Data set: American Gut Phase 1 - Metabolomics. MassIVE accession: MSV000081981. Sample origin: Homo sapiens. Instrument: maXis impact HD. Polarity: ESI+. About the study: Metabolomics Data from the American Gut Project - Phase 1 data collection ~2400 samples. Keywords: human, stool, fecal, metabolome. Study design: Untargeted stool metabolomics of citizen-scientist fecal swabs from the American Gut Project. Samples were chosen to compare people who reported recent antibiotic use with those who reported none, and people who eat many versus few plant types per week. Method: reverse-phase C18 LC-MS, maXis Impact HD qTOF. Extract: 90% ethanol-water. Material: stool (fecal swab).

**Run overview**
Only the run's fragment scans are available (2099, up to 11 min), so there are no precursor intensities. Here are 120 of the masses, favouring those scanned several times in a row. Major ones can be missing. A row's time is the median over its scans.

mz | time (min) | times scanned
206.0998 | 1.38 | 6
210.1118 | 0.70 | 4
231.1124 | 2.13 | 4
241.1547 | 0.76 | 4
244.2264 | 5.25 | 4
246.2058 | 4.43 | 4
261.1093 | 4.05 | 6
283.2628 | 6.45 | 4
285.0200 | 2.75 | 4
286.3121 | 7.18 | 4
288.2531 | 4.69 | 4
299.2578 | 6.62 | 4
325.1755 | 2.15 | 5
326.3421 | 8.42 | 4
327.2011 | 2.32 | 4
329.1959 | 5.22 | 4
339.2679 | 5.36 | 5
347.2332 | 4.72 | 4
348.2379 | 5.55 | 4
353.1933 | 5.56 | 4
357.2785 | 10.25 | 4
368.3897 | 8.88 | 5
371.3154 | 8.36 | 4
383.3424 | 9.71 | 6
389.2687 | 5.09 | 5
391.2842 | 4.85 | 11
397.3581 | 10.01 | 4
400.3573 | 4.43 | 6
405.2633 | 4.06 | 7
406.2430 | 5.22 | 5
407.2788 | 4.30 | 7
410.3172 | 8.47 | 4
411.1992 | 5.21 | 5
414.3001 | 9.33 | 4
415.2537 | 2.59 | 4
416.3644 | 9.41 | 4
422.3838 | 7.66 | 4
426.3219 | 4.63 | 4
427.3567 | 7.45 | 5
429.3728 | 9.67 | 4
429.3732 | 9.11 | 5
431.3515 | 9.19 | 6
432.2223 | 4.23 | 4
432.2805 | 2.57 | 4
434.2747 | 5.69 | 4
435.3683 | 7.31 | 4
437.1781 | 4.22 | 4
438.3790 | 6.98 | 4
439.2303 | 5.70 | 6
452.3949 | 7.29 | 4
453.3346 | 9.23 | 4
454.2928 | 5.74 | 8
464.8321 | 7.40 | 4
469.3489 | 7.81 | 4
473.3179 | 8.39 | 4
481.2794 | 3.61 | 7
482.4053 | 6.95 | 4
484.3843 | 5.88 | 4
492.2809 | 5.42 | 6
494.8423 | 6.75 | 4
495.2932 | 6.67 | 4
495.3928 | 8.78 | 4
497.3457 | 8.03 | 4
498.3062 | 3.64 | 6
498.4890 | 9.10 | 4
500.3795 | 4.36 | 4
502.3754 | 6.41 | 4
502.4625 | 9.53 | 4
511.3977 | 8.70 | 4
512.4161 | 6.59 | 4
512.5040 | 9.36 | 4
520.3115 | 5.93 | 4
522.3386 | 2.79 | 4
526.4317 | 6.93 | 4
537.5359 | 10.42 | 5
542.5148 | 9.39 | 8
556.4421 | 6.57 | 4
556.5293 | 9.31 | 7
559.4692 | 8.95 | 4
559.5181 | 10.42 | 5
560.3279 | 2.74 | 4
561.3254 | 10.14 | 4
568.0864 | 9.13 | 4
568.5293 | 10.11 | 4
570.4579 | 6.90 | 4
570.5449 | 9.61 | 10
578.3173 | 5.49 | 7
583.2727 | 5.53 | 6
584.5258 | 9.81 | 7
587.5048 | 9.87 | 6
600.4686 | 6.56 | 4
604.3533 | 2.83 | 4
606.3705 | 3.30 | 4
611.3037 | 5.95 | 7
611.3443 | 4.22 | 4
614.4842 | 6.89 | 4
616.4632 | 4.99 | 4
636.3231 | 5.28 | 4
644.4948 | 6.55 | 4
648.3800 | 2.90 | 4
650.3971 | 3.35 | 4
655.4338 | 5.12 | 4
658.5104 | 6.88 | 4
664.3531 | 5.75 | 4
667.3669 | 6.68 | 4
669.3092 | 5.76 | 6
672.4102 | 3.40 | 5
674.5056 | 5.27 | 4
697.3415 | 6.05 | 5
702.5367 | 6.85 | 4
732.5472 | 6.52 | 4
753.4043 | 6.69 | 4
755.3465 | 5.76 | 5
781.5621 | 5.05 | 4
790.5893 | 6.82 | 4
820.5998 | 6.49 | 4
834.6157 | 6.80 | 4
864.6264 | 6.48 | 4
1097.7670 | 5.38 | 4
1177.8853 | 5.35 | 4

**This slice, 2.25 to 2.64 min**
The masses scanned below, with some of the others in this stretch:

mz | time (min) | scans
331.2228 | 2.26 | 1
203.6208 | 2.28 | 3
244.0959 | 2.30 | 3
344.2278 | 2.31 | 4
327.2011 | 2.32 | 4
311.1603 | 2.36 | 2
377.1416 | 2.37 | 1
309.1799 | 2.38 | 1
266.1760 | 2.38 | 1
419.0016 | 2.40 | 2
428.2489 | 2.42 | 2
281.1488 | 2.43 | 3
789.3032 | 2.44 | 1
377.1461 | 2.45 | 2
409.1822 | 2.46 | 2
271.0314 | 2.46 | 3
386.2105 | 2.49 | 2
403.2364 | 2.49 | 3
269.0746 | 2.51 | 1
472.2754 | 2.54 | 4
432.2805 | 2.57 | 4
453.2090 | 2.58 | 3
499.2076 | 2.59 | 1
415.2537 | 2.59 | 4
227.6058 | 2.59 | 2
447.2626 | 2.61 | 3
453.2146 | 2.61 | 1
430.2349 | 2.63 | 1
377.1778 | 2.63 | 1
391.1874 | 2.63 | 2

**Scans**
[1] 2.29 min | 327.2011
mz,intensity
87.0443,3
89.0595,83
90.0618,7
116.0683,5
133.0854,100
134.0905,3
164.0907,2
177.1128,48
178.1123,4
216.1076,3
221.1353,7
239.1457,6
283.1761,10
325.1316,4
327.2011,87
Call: C14H30O8, seen as [M+H]+; assigned to heptaethylene glycol, OCCOCCOCCOCCOCCOCCOCCO. A better scan would help confirm this.
Peaks: 327.2011: C14H31O8+ precursor | 133.0854: C6H13O3+ (*CCOCCOCCO) | 89.0595: C4H9O2+ (*CCOCCO)
Structure candidates for C14H30O8 [M+H]+, most likely first: heptaethylene glycol, OCCOCCOCCOCCOCCOCCOCCO: 0.93 | other: 0.07

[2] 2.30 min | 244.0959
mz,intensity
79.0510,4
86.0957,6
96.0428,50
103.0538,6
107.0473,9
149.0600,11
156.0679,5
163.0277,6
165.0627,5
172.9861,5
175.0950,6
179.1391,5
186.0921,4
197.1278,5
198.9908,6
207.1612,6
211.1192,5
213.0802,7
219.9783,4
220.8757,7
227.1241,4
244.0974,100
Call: Tentative composition C14H14NO3+. A better scan would help confirm this.

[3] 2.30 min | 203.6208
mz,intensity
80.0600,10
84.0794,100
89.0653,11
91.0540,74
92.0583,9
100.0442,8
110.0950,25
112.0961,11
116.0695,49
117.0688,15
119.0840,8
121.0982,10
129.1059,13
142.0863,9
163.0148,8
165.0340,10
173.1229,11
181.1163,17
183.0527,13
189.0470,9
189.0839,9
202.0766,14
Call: Unassigned.

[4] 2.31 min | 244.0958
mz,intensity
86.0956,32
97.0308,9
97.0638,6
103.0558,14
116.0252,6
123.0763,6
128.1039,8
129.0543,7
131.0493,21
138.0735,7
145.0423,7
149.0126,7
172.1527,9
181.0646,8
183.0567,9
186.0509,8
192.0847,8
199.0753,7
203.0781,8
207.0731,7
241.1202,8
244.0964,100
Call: Tentative composition C14H14NO3+. A better scan would help confirm this.

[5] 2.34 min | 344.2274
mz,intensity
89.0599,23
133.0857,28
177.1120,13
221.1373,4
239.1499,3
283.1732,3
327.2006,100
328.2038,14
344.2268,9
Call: Appears at about the same time as scan 1, and the two masses fit one molecule, C14H30O8, as [M+H]+ there and [M+NH4]+ here. C14H30O8, seen as [M+NH4]+; assigned to heptaethylene glycol, OCCOCCOCCOCCOCCOCCOCCO. Class: Organooxygen compounds.
Peaks: 344.2268: C14H34NO8+ precursor | 327.2006: C14H31O8+ | 133.0857: C6H13O3+ (*CCOCCOCCO) | 89.0599: C4H9O2+ (*CCOCCO)
Structure candidates for C14H30O8 [M+NH4]+, most likely first: heptaethylene glycol, OCCOCCOCCOCCOCCOCCOCCO: 0.97 | other: 0.03

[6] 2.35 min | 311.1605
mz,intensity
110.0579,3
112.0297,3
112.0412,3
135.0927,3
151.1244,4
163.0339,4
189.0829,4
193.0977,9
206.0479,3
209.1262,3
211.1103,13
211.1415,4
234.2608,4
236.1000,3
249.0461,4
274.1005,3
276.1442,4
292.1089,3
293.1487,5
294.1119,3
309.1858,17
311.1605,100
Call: Neutral losses: H2O to 293.1487.

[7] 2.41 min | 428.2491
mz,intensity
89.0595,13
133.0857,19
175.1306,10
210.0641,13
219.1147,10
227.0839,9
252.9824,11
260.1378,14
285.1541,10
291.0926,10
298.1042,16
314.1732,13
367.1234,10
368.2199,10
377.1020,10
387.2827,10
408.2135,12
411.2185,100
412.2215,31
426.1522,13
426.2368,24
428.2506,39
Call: Tentative composition C19H34N5O6+. A better scan would help confirm this.

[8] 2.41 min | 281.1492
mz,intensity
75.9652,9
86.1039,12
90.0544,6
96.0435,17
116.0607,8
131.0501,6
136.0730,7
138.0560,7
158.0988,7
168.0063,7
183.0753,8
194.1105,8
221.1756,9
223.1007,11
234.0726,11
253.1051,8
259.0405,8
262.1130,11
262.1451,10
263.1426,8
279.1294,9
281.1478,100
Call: Tentative composition C14H21N2O4+. This spectrum alone may not be enough to confirm it.

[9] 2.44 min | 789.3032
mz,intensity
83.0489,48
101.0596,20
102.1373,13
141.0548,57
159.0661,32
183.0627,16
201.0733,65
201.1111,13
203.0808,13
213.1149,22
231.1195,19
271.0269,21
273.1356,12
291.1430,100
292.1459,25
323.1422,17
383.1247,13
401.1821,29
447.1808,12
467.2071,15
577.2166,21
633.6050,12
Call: Low-mass fragments fit 159.0661 C8H7N4+, 141.0548 C7H9O3+, 101.0596 C5H9O2+, 83.0489 C5H7O+.

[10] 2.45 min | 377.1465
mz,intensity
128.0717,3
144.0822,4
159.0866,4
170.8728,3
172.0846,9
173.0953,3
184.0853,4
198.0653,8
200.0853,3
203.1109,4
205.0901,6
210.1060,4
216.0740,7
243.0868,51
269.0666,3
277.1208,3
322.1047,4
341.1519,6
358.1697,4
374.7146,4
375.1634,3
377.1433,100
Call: Tentatively Riboflavin, Cc1cc2nc3c(=O)[nH]c(=O)nc-3n(CC(O)C(O)C(O)CO)c2cc1C (C17H20N4O6, [M+H]+). Class: Pteridines and derivatives.
Peaks: 377.1433: C17H21N4O6+ precursor | 216.0740: C8H12N2O5+• | 198.0653: C11H8N3O+ | 173.0953: C12H13O+ | 159.0866: C5H11N4O2+
Structure candidates for C17H20N4O6 [M+H]+, most likely first: Riboflavin, Cc1cc2nc3c(=O)[nH]c(=O)nc-3n(CC(O)C(O)C(O)CO)c2cc1C: 0.58 | Cc1ccc2c(nc3c(=O)[nH]c(=O)nc-3n2CC(O)C(O)C(O)CO)c1C: 0.05 | other: 0.37

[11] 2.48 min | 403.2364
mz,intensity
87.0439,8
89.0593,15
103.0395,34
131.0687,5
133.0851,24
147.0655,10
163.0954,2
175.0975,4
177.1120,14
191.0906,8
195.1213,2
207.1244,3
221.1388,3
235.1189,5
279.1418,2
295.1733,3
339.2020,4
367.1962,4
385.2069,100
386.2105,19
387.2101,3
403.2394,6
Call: Reads as magnesium adduct ion (MgC14H36N4O6Na+).

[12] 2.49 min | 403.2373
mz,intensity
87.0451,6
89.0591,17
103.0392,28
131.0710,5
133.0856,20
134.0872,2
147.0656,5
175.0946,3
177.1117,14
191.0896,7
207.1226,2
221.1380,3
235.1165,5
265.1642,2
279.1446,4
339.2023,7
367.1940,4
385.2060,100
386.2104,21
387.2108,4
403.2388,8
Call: Reads as magnesium adduct ion (MgC14H36N4O6Na+).

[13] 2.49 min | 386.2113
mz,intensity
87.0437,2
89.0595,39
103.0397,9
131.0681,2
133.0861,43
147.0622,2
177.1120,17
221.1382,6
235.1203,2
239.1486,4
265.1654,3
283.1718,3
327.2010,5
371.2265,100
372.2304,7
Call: Reads as magnesium adduct ion (MgC13H34N2O9+). A better scan would help confirm this.

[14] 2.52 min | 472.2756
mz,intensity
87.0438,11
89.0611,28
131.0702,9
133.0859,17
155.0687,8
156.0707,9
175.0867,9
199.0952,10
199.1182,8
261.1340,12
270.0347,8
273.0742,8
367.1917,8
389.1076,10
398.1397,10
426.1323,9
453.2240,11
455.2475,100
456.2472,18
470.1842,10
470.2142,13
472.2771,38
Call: Tentative composition C20H42NO11+. A better scan would help confirm this.
Peaks: 472.2771: C20H42NO11+ precursor | 455.2475: C20H39O11+ | 199.0952: C10H15O4+ | 133.0859: C6H13O3+ | 131.0702: C6H11O3+ | 87.0438: C4H7O2+

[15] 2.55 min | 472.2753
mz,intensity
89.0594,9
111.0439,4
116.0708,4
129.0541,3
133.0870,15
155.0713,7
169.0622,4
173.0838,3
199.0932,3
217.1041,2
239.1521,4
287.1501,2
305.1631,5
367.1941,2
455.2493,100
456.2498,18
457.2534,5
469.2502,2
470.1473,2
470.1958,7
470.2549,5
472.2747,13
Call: Tentative composition C20H42NO11+. This ion alone may not settle the call.
Peaks: 472.2747: C20H42NO11+ precursor | 455.2493: C20H39O11+ | 111.0439: C6H7O2+ | 89.0594: C4H9O2+

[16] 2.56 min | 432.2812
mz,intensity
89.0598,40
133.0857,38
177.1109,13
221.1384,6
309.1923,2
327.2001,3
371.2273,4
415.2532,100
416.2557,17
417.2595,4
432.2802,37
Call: [M+NH4]+ of C18H38O10, probably Nonaethylene glycol, OCCOCCOCCOCCOCCOCCOCCOCCOCCO. Class: Organooxygen compounds.
Peaks: 432.2802: C18H42NO10+ precursor | 415.2532: C18H39O10+ | 221.1384: C10H21O5+ (*CCOCCOCCOCCOCCO) | 133.0857: C6H13O3+ (*CCOCCOCCO) | 89.0598: C4H9O2+ (*CCOCCO)
Structure candidates for C18H38O10 [M+NH4]+, most likely first: Nonaethylene glycol, OCCOCCOCCOCCOCCOCCOCCOCCOCCO: 0.87 | other: 0.13

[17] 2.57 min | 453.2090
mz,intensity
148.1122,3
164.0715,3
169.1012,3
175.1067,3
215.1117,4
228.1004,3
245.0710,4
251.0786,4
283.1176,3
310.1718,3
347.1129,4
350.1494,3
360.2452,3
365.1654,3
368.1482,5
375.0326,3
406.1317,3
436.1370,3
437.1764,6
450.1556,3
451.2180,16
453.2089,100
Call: Appears at about the same time as scan 16, and the two masses fit one molecule, C18H38O10, as [M+NH4]+ there and [M+K]+ here. The ion is then C18H38KO10+.

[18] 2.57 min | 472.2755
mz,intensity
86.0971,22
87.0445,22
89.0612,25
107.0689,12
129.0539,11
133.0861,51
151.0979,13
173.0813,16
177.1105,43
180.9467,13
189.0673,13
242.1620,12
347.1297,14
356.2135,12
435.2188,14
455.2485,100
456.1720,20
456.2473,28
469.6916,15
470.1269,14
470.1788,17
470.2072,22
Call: Neutral losses: NH3 to 455.2485. Low-mass fragments fit 133.0861 C6H13O3+, 87.0445 C4H7O2+.

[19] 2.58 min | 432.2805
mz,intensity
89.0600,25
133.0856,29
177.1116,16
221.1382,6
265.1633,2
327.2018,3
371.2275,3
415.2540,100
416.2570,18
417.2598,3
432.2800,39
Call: [M+NH4]+ of C18H38O10, probably Nonaethylene glycol, OCCOCCOCCOCCOCCOCCOCCOCCOCCO.
Peaks: 432.2800: C18H42NO10+ precursor | 415.2540: C18H39O10+ | 221.1382: C10H21O5+ (*CCOCCOCCOCCOCCO) | 133.0856: C6H13O3+ (*CCOCCOCCO) | 89.0600: C4H9O2+ (*CCOCCO)
Structure candidates for C18H38O10 [M+NH4]+, most likely first: Nonaethylene glycol, OCCOCCOCCOCCOCCOCCOCCOCCOCCO: 0.87 | other: 0.13

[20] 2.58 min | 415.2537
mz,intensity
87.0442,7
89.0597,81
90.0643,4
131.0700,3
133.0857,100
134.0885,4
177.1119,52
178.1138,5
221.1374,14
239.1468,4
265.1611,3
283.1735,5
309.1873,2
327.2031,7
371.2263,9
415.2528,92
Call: Appears at about the same time as scan 16, and together they fit one molecule, C18H38O10, as [M+NH4]+ there and [M+H]+ here. [M+H]+ of Nonaethylene glycol (C18H38O10); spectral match. OCCOCCOCCOCCOCCOCCOCCOCCOCCO.
Peaks: 371.2263: C16H35O9+ | 283.1735: C12H27O7+ (*OCCOCCOCCOCCOCCOCCO) | 221.1374: C10H21O5+ (*CCOCCOCCOCCOCCO) | 133.0857: C6H13O3+ (*CCOCCOCCO) | 131.0700: C6H11O3+ | 89.0597: C4H9O2+ (*CCOCCO) | 87.0442: C4H7O2+

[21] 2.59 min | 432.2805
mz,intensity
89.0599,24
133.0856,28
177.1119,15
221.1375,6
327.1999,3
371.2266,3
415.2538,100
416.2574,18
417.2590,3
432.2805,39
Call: [M+NH4]+ of C18H38O10, probably Nonaethylene glycol, OCCOCCOCCOCCOCCOCCOCCOCCOCCO. Class: Organooxygen compounds.
Peaks: 432.2805: C18H42NO10+ precursor | 415.2538: C18H39O10+ | 221.1375: C10H21O5+ (*CCOCCOCCOCCOCCO) | 133.0856: C6H13O3+ (*CCOCCOCCO) | 89.0599: C4H9O2+ (*CCOCCO)
Structure candidates for C18H38O10 [M+NH4]+, most likely first: Nonaethylene glycol, OCCOCCOCCOCCOCCOCCOCCOCCOCCO: 0.87 | other: 0.13

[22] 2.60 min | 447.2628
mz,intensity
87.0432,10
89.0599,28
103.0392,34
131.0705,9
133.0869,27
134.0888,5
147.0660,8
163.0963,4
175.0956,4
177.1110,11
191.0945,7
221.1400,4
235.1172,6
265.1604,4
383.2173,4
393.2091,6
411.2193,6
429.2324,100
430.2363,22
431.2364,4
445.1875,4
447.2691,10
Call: Low-mass fragments fit 147.0660 C7H7N4+, 131.0705 C6H11O3+, 103.0392 C4H7O3+, 89.0599 C4H9O2+, 87.0432 C4H7O2+.

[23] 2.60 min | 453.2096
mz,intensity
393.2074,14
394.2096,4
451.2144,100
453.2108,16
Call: Comes out with scan 16, and together they fit one molecule, C18H38O10, as [M+NH4]+ there and [M+K]+ here. That would make the ion C18H38KO10+.

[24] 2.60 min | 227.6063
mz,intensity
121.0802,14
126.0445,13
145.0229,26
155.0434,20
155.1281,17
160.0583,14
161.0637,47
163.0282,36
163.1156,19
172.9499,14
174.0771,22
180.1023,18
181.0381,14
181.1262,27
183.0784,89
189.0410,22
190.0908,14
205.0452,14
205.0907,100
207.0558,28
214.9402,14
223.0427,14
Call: Unassigned.

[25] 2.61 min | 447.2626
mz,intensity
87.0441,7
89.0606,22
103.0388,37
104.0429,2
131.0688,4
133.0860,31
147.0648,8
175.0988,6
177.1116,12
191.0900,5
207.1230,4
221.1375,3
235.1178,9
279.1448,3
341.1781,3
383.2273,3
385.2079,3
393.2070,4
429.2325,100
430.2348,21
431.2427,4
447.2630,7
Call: Low-mass fragments fit 133.0860 C6H13O3+, 103.0388 C4H7O3+, 87.0441 C4H7O2+.

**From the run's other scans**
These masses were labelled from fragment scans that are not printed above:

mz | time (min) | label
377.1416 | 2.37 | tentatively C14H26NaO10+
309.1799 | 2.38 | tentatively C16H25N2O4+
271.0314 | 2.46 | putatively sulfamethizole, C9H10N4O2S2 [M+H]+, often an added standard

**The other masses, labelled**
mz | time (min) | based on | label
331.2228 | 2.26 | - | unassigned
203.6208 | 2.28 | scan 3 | unassigned
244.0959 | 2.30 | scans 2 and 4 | tentatively C14H14NO3+
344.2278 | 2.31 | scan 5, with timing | probably [M+NH4]+ of the molecule that gives 327.2011 (likely heptaethylene glycol), usually a lab contaminant
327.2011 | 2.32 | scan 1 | likely heptaethylene glycol, C14H30O8 [M+H]+, usually a lab contaminant
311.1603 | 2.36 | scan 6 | unassigned
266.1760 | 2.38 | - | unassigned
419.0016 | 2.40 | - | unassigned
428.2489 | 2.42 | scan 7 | tentatively C19H34N5O6+
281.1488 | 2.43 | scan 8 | tentatively C14H21N2O4+
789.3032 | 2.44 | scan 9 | unassigned
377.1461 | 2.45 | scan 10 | tentatively Riboflavin, C17H20N4O6 [M+H]+
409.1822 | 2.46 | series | probably an ethoxylated polymer, in a series with steps of C2H4O
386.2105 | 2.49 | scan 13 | probably a magnesium adduct ion
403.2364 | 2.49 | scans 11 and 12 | probably a magnesium adduct ion
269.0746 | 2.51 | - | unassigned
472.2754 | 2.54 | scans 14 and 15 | tentatively C20H42NO11+
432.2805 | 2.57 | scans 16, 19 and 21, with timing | probably [M+NH4]+ of the molecule that gives 415.2537 (putatively Nonaethylene glycol), usually a lab contaminant
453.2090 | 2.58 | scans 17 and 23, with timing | probably [M+K]+ of the molecule that gives 415.2537 (putatively Nonaethylene glycol), usually a lab contaminant
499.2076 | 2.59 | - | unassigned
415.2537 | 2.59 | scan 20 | putatively Nonaethylene glycol, C18H38O10 [M+H]+, usually a lab contaminant
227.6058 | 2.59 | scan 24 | unassigned
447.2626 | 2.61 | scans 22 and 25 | unassigned
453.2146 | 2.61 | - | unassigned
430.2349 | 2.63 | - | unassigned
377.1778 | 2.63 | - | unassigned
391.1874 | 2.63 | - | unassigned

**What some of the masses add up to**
- At 2.32 min, 2 masses probably come from one molecule, likely heptaethylene glycol (C14H30O8), usually a lab contaminant: 327.2011 [M+H]+ and 344.2278 [M+NH4]+.
- At 2.59 min, 3 masses probably come from one molecule, putatively Nonaethylene glycol (C18H38O10), usually a lab contaminant: 415.2537 [M+H]+, 432.2805 [M+NH4]+ and 453.2090 [M+K]+.